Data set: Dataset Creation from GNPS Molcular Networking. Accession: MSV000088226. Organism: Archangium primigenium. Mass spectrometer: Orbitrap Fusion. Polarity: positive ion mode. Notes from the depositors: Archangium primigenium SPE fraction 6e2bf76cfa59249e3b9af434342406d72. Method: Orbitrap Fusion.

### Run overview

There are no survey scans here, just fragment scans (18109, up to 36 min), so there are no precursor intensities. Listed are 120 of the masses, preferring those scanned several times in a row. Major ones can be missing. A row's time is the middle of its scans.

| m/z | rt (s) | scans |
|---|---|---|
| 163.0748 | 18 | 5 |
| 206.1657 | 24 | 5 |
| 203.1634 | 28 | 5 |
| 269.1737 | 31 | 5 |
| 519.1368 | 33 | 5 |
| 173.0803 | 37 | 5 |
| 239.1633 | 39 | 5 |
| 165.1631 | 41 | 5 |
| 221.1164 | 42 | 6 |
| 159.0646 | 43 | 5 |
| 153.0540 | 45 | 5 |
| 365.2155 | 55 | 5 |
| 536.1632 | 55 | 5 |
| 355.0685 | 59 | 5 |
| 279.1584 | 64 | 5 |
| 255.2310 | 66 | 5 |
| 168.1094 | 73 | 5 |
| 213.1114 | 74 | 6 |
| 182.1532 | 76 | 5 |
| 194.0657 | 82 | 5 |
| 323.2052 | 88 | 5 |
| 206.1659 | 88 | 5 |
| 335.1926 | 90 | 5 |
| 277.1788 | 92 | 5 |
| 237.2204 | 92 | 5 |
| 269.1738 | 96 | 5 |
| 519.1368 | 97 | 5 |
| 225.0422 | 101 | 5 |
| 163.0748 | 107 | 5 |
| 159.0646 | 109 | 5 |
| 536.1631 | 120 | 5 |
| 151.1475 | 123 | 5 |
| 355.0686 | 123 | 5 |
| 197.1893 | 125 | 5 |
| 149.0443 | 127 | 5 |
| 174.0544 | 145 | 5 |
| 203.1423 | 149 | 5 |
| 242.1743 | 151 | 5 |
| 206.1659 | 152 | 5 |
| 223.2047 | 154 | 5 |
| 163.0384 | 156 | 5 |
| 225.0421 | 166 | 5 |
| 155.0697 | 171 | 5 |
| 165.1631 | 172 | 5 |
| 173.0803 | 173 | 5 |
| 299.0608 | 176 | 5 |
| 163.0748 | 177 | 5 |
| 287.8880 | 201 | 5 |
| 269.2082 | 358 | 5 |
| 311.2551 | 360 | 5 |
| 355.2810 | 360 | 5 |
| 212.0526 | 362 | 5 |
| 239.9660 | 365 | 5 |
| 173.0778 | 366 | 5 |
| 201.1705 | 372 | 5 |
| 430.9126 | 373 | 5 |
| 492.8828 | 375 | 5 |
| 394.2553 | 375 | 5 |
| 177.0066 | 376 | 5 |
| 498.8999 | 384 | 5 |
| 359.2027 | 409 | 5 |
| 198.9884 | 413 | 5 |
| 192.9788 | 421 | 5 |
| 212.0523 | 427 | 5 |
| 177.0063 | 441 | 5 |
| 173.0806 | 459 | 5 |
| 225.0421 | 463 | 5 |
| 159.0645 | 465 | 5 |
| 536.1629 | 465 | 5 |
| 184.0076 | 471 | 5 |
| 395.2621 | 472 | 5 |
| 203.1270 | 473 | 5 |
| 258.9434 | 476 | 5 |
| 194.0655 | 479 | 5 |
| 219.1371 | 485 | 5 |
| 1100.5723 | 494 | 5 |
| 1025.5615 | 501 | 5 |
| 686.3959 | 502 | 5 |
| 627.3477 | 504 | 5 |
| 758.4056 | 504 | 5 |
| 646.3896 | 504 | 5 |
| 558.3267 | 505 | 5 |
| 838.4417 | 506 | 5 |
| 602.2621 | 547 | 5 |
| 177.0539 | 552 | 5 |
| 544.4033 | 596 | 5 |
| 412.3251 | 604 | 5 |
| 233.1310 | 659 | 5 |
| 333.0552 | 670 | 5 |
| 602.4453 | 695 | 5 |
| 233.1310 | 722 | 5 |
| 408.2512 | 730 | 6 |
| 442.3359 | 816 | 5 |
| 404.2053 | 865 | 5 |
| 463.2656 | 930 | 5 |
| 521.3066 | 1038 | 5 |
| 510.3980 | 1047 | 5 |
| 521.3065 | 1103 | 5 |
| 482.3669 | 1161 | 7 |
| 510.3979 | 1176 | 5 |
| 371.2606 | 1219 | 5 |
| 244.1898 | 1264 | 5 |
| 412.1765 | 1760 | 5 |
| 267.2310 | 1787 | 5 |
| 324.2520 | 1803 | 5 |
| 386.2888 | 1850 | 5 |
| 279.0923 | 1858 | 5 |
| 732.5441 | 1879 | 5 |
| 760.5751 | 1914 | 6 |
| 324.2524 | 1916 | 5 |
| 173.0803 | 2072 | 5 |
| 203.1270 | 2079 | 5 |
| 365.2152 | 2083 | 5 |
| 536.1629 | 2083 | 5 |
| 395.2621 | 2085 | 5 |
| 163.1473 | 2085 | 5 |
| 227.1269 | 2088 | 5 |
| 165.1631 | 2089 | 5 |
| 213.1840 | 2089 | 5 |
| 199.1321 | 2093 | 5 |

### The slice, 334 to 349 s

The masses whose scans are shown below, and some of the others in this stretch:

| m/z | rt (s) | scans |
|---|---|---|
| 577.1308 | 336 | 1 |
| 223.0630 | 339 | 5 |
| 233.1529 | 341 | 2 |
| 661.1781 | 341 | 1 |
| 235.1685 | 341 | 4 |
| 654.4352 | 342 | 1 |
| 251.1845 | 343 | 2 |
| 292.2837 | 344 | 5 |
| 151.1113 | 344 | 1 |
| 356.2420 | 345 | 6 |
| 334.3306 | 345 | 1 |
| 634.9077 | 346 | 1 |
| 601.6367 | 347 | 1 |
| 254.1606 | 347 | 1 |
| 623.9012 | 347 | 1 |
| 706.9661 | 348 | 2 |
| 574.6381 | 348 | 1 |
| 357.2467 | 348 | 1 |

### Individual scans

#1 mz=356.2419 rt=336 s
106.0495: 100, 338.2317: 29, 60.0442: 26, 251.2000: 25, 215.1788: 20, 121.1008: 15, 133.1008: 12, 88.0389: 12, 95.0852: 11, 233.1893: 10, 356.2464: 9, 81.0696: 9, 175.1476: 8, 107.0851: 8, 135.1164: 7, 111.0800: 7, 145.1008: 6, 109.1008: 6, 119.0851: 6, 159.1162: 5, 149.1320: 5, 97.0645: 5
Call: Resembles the [M+H-H2O]+ spectrum of 3-hydroxyhexadecanoyl serine (CCCCCCCCCCCCCC(O)CC(=O)NC(CO)C(=O)O, m/z 342.2639); the precursor differs by +O -H2. 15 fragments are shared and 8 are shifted. That gives C19H34NO5+. Treat the relationship as a lead only.
Assigned peaks: m/z 60.0442 C2H6NO+; m/z 81.0696 C6H9+; m/z 88.0389 C3H6NO2+; m/z 95.0852 C7H11+; m/z 97.0645 C6H9O+; m/z 106.0495 C3H8NO3+; m/z 107.0851 C8H11+; m/z 109.1008 C8H13+; m/z 111.0800 C7H11O+; m/z 121.1008 C9H13+; m/z 135.1164 C10H15+; m/z 149.1320 C11H17+; m/z 233.1893 C16H25O+; m/z 251.2000 C16H27O2+; m/z 338.2317 C19H32NO4+ (H2O lost)

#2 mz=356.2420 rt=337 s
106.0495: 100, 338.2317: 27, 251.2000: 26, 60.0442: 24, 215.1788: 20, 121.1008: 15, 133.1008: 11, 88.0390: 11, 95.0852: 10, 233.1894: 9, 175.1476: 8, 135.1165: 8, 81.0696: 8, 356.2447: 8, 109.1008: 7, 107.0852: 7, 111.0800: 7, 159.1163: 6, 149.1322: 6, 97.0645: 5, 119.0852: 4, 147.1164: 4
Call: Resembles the [M+H-H2O]+ spectrum of 3-hydroxylauroyl serine (CCCCCCCCCC(O)CC(=O)NC(CO)C(=O)O, m/z 286.2013); the precursor differs by +C4H6O. 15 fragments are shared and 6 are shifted. That gives C19H34NO5+. Treat the relationship as a lead only.
Assigned peaks: m/z 60.0442 C2H6NO+; m/z 81.0696 C6H9+; m/z 88.0390 C3H6NO2+; m/z 95.0852 C7H11+; m/z 97.0645 C6H9O+; m/z 106.0495 C3H8NO3+; m/z 107.0852 C8H11+; m/z 109.1008 C8H13+; m/z 111.0800 C7H11O+; m/z 121.1008 C9H13+; m/z 135.1165 C10H15+; m/z 233.1894 C16H25O+; m/z 251.2000 C16H27O2+; m/z 338.2317 C19H32NO4+ (H2O lost); m/z 356.2447 precursor

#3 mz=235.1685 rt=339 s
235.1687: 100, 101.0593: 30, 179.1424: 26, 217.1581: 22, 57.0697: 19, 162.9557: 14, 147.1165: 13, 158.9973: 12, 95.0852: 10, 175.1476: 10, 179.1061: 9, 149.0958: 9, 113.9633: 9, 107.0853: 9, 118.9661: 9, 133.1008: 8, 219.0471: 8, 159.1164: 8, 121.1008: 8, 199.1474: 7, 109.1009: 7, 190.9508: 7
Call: Composition C15H23O2+; not identified further. (p = 1.00).
Assigned peaks: m/z 57.0697 C4H9+; m/z 95.0852 C7H11+; m/z 101.0593 C5H9O2+; m/z 107.0853 C8H11+; m/z 109.1009 C8H13+; m/z 121.1008 C9H13+; m/z 147.1165 C11H15+ (C4H8O2 lost); m/z 149.0958 C10H13O+ (C5H10O lost); m/z 159.1164 C12H15+ (C3H8O2 lost); m/z 175.1476 C13H19+ (C2H4O2 lost); m/z 179.1061 C11H15O2+ (C4H8 lost); m/z 179.1424 C12H19O+ (C3H4O lost); m/z 199.1474 C15H19+ (2 H2O lost); m/z 217.1581 C15H21O+ (H2O lost); m/z 235.1687 precursor

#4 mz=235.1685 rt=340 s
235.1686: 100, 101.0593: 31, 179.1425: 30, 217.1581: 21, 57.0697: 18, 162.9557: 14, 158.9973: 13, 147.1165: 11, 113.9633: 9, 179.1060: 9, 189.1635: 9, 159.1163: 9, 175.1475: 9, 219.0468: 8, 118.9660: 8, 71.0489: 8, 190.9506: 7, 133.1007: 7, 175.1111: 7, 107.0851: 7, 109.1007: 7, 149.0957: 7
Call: Composition C15H23O2+; not identified further. (p = 1.00).
Assigned peaks: m/z 57.0697 C4H9+; m/z 71.0489 C4H7O+; m/z 101.0593 C5H9O2+; m/z 107.0851 C8H11+; m/z 109.1007 C8H13+; m/z 147.1165 C11H15+ (C4H8O2 lost); m/z 149.0957 C10H13O+ (C5H10O lost); m/z 159.1163 C12H15+ (C3H8O2 lost); m/z 175.1111 C12H15O+ (C3H8O lost); m/z 175.1475 C13H19+ (C2H4O2 lost); m/z 179.1060 C11H15O2+ (C4H8 lost); m/z 179.1425 C12H19O+ (C3H4O lost); m/z 189.1635 C14H21+ (CH2O2 lost); m/z 217.1581 C15H21O+ (H2O lost); m/z 235.1686 precursor

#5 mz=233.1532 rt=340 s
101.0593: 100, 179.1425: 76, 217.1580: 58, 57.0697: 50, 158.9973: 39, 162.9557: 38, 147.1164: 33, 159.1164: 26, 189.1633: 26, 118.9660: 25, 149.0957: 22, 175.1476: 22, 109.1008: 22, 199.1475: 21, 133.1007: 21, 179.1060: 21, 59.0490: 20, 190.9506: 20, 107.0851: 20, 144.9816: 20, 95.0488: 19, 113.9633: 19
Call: Composition C15H21O2+; not identified further. (p = 0.99).
Assigned peaks: m/z 57.0697 C4H9+; m/z 59.0490 C3H7O+; m/z 95.0488 C6H7O+; m/z 101.0593 C5H9O2+; m/z 107.0851 C8H11+; m/z 109.1008 C8H13+; m/z 147.1164 C11H15+ (C4H6O2 lost); m/z 149.0957 C10H13O+ (C5H8O lost); m/z 159.1164 C12H15+ (C3H6O2 lost); m/z 175.1476 C13H19+ (C2H2O2 lost); m/z 179.1060 C11H15O2+ (C4H6 lost); m/z 179.1425 C12H19O+ (C3H2O lost); m/z 189.1633 C14H21+ (CO2 lost)

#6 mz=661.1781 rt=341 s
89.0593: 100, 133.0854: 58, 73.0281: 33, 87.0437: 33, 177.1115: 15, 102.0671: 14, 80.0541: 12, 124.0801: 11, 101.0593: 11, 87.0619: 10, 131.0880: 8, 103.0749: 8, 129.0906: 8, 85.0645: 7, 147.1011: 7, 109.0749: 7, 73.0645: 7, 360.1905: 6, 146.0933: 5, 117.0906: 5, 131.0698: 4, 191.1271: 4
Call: By mass alone: 147.1011 C7H15O3+, 129.0906 C7H13O2+, 103.0749 C5H11O2+, 101.0593 C5H9O2+, 89.0593 C4H9O2+, 87.0437 C4H7O2+, 85.0645 C5H9O+, 73.0645 C4H9O+, 73.0281 C3H5O2+. Often a marker: 89.0593 (polyethylene glycol unit); isomers are possible. Candidate ion formulas, none certain: C24H37O21+ 0.10. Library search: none.

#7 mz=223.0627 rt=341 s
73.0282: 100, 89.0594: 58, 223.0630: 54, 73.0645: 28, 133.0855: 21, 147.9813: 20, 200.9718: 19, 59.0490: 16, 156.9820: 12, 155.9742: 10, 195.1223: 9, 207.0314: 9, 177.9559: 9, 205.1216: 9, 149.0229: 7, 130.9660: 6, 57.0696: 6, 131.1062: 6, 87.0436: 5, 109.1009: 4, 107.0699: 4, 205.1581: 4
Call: By mass alone: 131.1062 C7H15O2+, 89.0594 C4H9O2+, 73.0645 C4H9O+, 73.0282 C3H5O2+, 59.0490 C3H7O+, 57.0696 C4H9+. Often a marker: 89.0594 (polyethylene glycol unit); isomers are possible. Formula: undetermined. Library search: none.

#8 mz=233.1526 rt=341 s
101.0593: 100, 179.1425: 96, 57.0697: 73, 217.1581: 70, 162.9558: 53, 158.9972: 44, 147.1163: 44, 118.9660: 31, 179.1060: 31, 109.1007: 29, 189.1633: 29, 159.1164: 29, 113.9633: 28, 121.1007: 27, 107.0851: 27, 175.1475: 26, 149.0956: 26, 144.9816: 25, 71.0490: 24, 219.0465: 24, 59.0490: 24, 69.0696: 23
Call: Composition C15H21O2+; not identified further. (p = 0.99).
Assigned peaks: m/z 57.0697 C4H9+; m/z 59.0490 C3H7O+; m/z 69.0696 C5H9+; m/z 71.0490 C4H7O+; m/z 101.0593 C5H9O2+; m/z 107.0851 C8H11+; m/z 109.1007 C8H13+; m/z 121.1007 C9H13+; m/z 147.1163 C11H15+ (C4H6O2 lost); m/z 149.0956 C10H13O+ (C5H8O lost); m/z 159.1164 C12H15+ (C3H6O2 lost); m/z 175.1475 C13H19+ (C2H2O2 lost); m/z 179.1060 C11H15O2+ (C4H6 lost); m/z 179.1425 C12H19O+ (C3H2O lost); m/z 189.1633 C14H21+ (CO2 lost)

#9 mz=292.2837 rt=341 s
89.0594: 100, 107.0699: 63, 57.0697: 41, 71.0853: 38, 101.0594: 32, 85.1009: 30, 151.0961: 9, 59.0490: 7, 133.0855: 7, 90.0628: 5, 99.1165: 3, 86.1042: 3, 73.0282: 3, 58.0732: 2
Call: Likely formula C16H34O3 ([M+NH4]+, ion C16H38NO3+). (p = 0.98).
Assigned peaks: m/z 57.0697 C4H9+; m/z 59.0490 C3H7O+; m/z 71.0853 C5H11+; m/z 85.1009 C6H13+; m/z 101.0594 C5H9O2+; m/z 107.0699 C4H11O3+
Structure candidates for C16H34O3 [M+NH4]+, most likely first: 2-(2-dodecoxyethoxy)ethanol, CCCCCCCCCCCCOCCOCCO (0.10); not listed (0.90)

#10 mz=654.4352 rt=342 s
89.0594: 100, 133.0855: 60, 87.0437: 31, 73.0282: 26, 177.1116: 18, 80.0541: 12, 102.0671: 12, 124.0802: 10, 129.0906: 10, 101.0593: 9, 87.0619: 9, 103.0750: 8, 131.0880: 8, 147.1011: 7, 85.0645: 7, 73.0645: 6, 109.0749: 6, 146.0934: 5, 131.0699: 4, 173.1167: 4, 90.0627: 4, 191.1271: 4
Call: By mass alone: 147.1011 C7H15O3+, 129.0906 C7H13O2+, 103.0750 C5H11O2+, 101.0593 C5H9O2+, 89.0594 C4H9O2+, 87.0437 C4H7O2+, 85.0645 C5H9O+, 73.0645 C4H9O+, 73.0282 C3H5O2+. Often a marker: 89.0594 (polyethylene glycol unit); isomers are possible. Formula: undetermined. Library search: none.

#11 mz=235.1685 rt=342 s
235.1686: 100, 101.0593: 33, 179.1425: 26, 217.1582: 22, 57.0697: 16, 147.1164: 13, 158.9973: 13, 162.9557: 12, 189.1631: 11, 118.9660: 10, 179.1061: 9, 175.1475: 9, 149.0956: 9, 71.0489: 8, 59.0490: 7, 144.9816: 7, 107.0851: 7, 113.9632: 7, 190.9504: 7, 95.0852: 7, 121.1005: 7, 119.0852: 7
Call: Composition C15H23O2+; not identified further. (p = 1.00).
Assigned peaks: m/z 57.0697 C4H9+; m/z 59.0490 C3H7O+; m/z 71.0489 C4H7O+; m/z 95.0852 C7H11+; m/z 101.0593 C5H9O2+; m/z 107.0851 C8H11+; m/z 119.0852 C9H11+; m/z 121.1005 C9H13+; m/z 147.1164 C11H15+ (C4H8O2 lost); m/z 149.0956 C10H13O+ (C5H10O lost); m/z 175.1475 C13H19+ (C2H4O2 lost); m/z 179.1061 C11H15O2+ (C4H8 lost); m/z 179.1425 C12H19O+ (C3H4O lost); m/z 189.1631 C14H21+ (CH2O2 lost); m/z 217.1582 C15H21O+ (H2O lost); m/z 235.1686 precursor

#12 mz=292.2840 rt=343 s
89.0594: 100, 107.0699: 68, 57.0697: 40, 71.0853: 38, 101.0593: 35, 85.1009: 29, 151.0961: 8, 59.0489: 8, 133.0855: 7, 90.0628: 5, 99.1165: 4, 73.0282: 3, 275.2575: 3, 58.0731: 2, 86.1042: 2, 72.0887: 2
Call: Likely formula C16H34O3 ([M+NH4]+, ion C16H38NO3+). (p = 0.98). Class: Organooxygen compounds.
Assigned peaks: m/z 57.0697 C4H9+; m/z 59.0489 C3H7O+; m/z 71.0853 C5H11+; m/z 85.1009 C6H13+; m/z 101.0593 C5H9O2+; m/z 107.0699 C4H11O3+
Structure candidates for C16H34O3 [M+NH4]+, most likely first: 2-(2-dodecoxyethoxy)ethanol, CCCCCCCCCCCCOCCOCCO (0.10); not listed (0.90)

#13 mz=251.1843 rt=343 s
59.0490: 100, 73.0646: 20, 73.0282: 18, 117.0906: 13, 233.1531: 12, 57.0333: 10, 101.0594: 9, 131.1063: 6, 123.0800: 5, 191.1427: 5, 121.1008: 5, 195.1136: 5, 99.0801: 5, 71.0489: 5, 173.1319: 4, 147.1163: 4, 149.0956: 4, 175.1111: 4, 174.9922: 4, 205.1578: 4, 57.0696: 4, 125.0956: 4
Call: Likely formula C12H26O5 ([M+H]+, ion C12H27O5+). (p = 1.00). Class: Organooxygen compounds.
Assigned peaks: m/z 57.0333 C3H5O+; m/z 59.0490 C3H7O+; m/z 71.0489 C4H7O+; m/z 73.0282 C3H5O2+; m/z 73.0646 C4H9O+; m/z 99.0801 C6H11O+; m/z 101.0594 C5H9O2+; m/z 117.0906 C6H13O2+; m/z 121.1008 C9H13+; m/z 123.0800 C8H11O+; m/z 131.1063 C7H15O2+; m/z 147.1163 C11H15+; m/z 149.0956 C10H13O+

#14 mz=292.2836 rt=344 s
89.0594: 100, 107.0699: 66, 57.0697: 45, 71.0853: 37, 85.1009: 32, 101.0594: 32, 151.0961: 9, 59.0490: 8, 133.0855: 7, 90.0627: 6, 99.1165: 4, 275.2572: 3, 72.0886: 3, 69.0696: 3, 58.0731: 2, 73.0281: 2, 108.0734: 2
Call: Likely formula C16H34O3 ([M+NH4]+, ion C16H38NO3+). (p = 0.91). Class: Organooxygen compounds.
Assigned peaks: m/z 57.0697 C4H9+; m/z 59.0490 C3H7O+; m/z 71.0853 C5H11+; m/z 85.1009 C6H13+; m/z 101.0594 C5H9O2+; m/z 107.0699 C4H11O3+
Structure candidates for C16H34O3 [M+NH4]+, most likely first: 2-(2-dodecoxyethoxy)ethanol, CCCCCCCCCCCCOCCOCCO (0.33); not listed (0.67)

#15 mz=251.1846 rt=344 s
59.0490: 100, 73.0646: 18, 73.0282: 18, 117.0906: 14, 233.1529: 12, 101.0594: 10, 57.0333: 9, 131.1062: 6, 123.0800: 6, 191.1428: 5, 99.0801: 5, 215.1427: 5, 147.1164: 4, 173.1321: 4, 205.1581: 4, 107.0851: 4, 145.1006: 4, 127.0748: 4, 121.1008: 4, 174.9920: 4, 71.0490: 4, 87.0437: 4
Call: Likely formula C12H26O5 ([M+H]+, ion C12H27O5+). (p = 1.00). Class: Organooxygen compounds.
Assigned peaks: m/z 57.0333 C3H5O+; m/z 59.0490 C3H7O+; m/z 73.0282 C3H5O2+; m/z 73.0646 C4H9O+; m/z 99.0801 C6H11O+; m/z 101.0594 C5H9O2+; m/z 107.0851 C8H11+; m/z 117.0906 C6H13O2+; m/z 123.0800 C8H11O+; m/z 131.1062 C7H15O2+; m/z 147.1164 C11H15+

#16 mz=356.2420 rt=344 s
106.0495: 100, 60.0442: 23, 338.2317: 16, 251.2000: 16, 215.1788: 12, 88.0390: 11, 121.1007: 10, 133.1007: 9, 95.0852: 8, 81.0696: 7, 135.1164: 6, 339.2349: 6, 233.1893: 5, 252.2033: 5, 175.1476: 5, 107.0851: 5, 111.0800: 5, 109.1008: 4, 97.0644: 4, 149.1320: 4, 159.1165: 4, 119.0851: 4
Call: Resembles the [M+H-H2O]+ spectrum of 3-hydroxyhexadecanoyl serine (CCCCCCCCCCCCCC(O)CC(=O)NC(CO)C(=O)O, m/z 342.2639); the precursor differs by +O -H2. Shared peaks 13, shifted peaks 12. That gives C19H34NO5+. The link is tentative.
Assigned peaks: m/z 60.0442 C2H6NO+; m/z 81.0696 C6H9+; m/z 88.0390 C3H6NO2+; m/z 95.0852 C7H11+; m/z 97.0644 C6H9O+; m/z 106.0495 C3H8NO3+; m/z 107.0851 C8H11+; m/z 109.1008 C8H13+; m/z 111.0800 C7H11O+; m/z 121.1007 C9H13+; m/z 135.1164 C10H15+; m/z 149.1320 C11H17+; m/z 233.1893 C16H25O+; m/z 251.2000 C16H27O2+; m/z 338.2317 C19H32NO4+ (H2O lost)

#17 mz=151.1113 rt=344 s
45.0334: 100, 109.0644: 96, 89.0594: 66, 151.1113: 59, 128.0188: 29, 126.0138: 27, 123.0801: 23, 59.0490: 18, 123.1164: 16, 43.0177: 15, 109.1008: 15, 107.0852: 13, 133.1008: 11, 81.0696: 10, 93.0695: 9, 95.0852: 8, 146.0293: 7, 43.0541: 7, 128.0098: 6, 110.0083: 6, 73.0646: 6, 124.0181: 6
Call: Composition C10H15O+; not identified further. (p = 1.00).
Assigned peaks: m/z 43.0177 C2H3O+; m/z 43.0541 C3H7+; m/z 45.0334 C2H5O+; m/z 59.0490 C3H7O+ (C7H8 lost); m/z 73.0646 C4H9O+ (C6H6 lost); m/z 81.0696 C6H9+ (C4H6O lost); m/z 93.0695 C7H9+ (C3H6O lost); m/z 95.0852 C7H11+ (C3H4O lost); m/z 107.0852 C8H11+ (C2H4O lost); m/z 109.0644 C7H9O+ (C3H6 lost); m/z 109.1008 C8H13+ (C2H2O lost); m/z 123.0801 C8H11O+ (C2H4 lost); m/z 123.1164 C9H15+ (CO lost); m/z 151.1113 precursor

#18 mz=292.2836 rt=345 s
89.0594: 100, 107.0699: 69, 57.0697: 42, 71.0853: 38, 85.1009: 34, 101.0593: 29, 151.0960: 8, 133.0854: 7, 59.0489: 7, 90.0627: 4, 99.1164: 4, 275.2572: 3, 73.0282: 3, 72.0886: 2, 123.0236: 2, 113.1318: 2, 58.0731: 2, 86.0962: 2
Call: Likely formula C16H34O3 ([M+NH4]+, ion C16H38NO3+). (p = 0.98). Class: Organooxygen compounds.
Assigned peaks: m/z 57.0697 C4H9+; m/z 59.0489 C3H7O+; m/z 71.0853 C5H11+; m/z 85.1009 C6H13+; m/z 99.1164 C7H15+; m/z 101.0593 C5H9O2+; m/z 107.0699 C4H11O3+
Structure candidates for C16H34O3 [M+NH4]+, most likely first: 2-(2-dodecoxyethoxy)ethanol, CCCCCCCCCCCCOCCOCCO (0.10); not listed (0.90)

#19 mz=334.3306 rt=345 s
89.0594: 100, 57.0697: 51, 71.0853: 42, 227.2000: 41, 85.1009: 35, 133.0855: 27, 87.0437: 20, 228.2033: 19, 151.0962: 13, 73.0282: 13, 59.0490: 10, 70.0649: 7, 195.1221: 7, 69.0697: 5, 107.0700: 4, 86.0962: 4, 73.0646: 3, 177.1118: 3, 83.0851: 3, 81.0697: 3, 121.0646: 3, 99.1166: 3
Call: Likely formula C19H40O3 ([M+NH4]+, ion C19H44NO3+). (p = 0.80).
Assigned peaks: m/z 57.0697 C4H9+; m/z 59.0490 C3H7O+; m/z 69.0697 C5H9+; m/z 71.0853 C5H11+; m/z 73.0282 C3H5O2+; m/z 85.1009 C6H13+; m/z 87.0437 C4H7O2+; m/z 107.0700 C4H11O3+
Structure candidates for C19H40O3 [M+NH4]+, most likely first: 2-(2-pentadecoxyethoxy)ethanol, CCCCCCCCCCCCCCCOCCOCCO (0.46); not listed (0.54)

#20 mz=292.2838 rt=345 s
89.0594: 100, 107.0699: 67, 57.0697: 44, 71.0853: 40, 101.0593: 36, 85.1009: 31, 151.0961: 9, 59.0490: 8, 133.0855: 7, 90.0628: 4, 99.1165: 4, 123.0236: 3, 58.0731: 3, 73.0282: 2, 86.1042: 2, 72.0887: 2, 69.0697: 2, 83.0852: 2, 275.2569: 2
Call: Likely formula C16H34O3 ([M+NH4]+, ion C16H38NO3+). (p = 0.98).
Assigned peaks: m/z 57.0697 C4H9+; m/z 59.0490 C3H7O+; m/z 71.0853 C5H11+; m/z 85.1009 C6H13+; m/z 99.1165 C7H15+; m/z 101.0593 C5H9O2+; m/z 107.0699 C4H11O3+
Structure candidates for C16H34O3 [M+NH4]+, most likely first: 2-(2-dodecoxyethoxy)ethanol, CCCCCCCCCCCCOCCOCCO (0.10); not listed (0.90)

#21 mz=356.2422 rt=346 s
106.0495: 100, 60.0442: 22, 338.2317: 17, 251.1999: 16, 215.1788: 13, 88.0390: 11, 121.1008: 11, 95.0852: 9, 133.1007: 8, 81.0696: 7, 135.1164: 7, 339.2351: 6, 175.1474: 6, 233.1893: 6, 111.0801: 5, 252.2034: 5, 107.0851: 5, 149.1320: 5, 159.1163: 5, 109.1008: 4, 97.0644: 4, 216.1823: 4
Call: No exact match. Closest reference: FA 15:1 amide of serine ([M+H]+ 328.2482), shifted by +27.9949 (+CO). 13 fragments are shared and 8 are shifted. Likely C19H33NO5, observed as [M+H]+. The formula is firmer than the structure.
Assigned peaks: m/z 81.0696 C6H9+; m/z 88.0390 C3H6NO2+; m/z 95.0852 C7H11+; m/z 97.0644 C6H9O+; m/z 106.0495 C3H8NO3+; m/z 107.0851 C8H11+; m/z 109.1008 C8H13+; m/z 111.0801 C7H11O+; m/z 121.1008 C9H13+; m/z 135.1164 C10H15+; m/z 149.1320 C11H17+; m/z 233.1893 C16H25O+; m/z 251.1999 C16H27O2+; m/z 338.2317 C19H32NO4+ (H2O lost)

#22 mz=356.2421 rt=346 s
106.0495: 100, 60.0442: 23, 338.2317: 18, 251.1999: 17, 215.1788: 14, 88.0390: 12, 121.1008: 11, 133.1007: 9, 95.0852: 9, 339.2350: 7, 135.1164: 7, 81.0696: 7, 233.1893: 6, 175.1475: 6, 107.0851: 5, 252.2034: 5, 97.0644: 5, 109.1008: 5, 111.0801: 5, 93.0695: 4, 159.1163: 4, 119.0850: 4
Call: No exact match. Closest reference: 3-hydroxyhexadecanoyl serine, CCCCCCCCCCCCCC(O)CC(=O)NC(CO)C(=O)O ([M+H-H2O]+ 342.2639), shifted by +13.9793 (+O -H2). (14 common, 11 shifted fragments) That gives C19H34NO5+. The link is tentative.
Assigned peaks: m/z 60.0442 C2H6NO+; m/z 81.0696 C6H9+; m/z 88.0390 C3H6NO2+; m/z 93.0695 C7H9+; m/z 95.0852 C7H11+; m/z 97.0644 C6H9O+; m/z 106.0495 C3H8NO3+; m/z 107.0851 C8H11+; m/z 109.1008 C8H13+; m/z 111.0801 C7H11O+; m/z 121.1008 C9H13+; m/z 135.1164 C10H15+; m/z 233.1893 C16H25O+; m/z 251.1999 C16H27O2+; m/z 338.2317 C19H32NO4+ (H2O lost)

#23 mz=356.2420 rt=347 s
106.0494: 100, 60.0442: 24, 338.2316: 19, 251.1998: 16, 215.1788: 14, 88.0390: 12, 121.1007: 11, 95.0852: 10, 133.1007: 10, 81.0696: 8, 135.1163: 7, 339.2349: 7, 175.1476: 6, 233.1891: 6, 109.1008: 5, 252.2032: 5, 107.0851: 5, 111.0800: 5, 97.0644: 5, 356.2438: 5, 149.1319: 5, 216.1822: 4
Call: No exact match. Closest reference: 3-hydroxyhexadecanoyl serine, CCCCCCCCCCCCCC(O)CC(=O)NC(CO)C(=O)O ([M+H-H2O]+ 342.2639), shifted by +13.9793 (+O -H2). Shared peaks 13, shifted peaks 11. Ion formula C19H34NO5+. The scaffold is a hypothesis.
Assigned peaks: m/z 60.0442 C2H6NO+; m/z 81.0696 C6H9+; m/z 88.0390 C3H6NO2+; m/z 95.0852 C7H11+; m/z 97.0644 C6H9O+; m/z 106.0494 C3H8NO3+; m/z 107.0851 C8H11+; m/z 109.1008 C8H13+; m/z 111.0800 C7H11O+; m/z 121.1007 C9H13+; m/z 135.1163 C10H15+; m/z 149.1319 C11H17+; m/z 233.1891 C16H25O+; m/z 251.1998 C16H27O2+; m/z 338.2316 C19H32NO4+ (H2O lost); m/z 356.2438 precursor

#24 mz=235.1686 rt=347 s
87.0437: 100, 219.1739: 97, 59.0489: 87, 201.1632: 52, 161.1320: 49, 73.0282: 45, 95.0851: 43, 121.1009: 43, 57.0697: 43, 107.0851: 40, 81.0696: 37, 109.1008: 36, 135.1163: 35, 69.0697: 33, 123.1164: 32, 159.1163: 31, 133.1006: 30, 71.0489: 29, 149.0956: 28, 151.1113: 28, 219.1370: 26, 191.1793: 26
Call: Likely formula C15H22O2 ([M+H]+, ion C15H23O2+). (p = 0.86).
Assigned peaks: m/z 57.0697 C4H9+; m/z 59.0489 C3H7O+; m/z 69.0697 C5H9+; m/z 71.0489 C4H7O+; m/z 73.0282 C3H5O2+; m/z 81.0696 C6H9+; m/z 87.0437 C4H7O2+; m/z 95.0851 C7H11+; m/z 107.0851 C8H11+; m/z 109.1008 C8H13+; m/z 121.1009 C9H13+; m/z 123.1164 C9H15+; m/z 135.1163 C10H15+; m/z 149.0956 C10H13O+ (C5H10O lost); m/z 151.1113 C10H15O+ (C5H8O lost); m/z 159.1163 C12H15+ (C3H8O2 lost); m/z 161.1320 C12H17+ (C3H6O2 lost); m/z 191.1793 C14H23+ (CO2 lost); m/z 219.1370 C14H19O2+ (CH4 lost)

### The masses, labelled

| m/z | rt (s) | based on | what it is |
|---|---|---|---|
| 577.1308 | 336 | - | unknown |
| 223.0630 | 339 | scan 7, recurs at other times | unknown (perhaps background, or a peak's tail) |
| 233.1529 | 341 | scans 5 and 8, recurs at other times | C15H21O2+ (perhaps background, or a peak's tail) |
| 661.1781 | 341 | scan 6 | unknown |
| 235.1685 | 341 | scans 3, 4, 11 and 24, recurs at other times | probably C15H22O2 [M+H]+ (perhaps background, or a peak's tail) |
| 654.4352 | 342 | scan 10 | unknown |
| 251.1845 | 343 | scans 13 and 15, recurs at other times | probably C12H26O5 [M+H]+ (perhaps background, or a peak's tail) |
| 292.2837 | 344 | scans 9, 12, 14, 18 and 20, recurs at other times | probably C16H34O3 [M+NH4]+ (perhaps background, or a peak's tail) |
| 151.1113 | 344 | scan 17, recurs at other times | C10H15O+ (perhaps background, or a peak's tail) |
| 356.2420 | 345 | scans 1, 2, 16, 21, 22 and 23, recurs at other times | probably C19H33NO5 [M+H]+ (perhaps background, or a peak's tail) |
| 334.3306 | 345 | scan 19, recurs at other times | probably C19H40O3 [M+NH4]+ (perhaps background, or a peak's tail) |
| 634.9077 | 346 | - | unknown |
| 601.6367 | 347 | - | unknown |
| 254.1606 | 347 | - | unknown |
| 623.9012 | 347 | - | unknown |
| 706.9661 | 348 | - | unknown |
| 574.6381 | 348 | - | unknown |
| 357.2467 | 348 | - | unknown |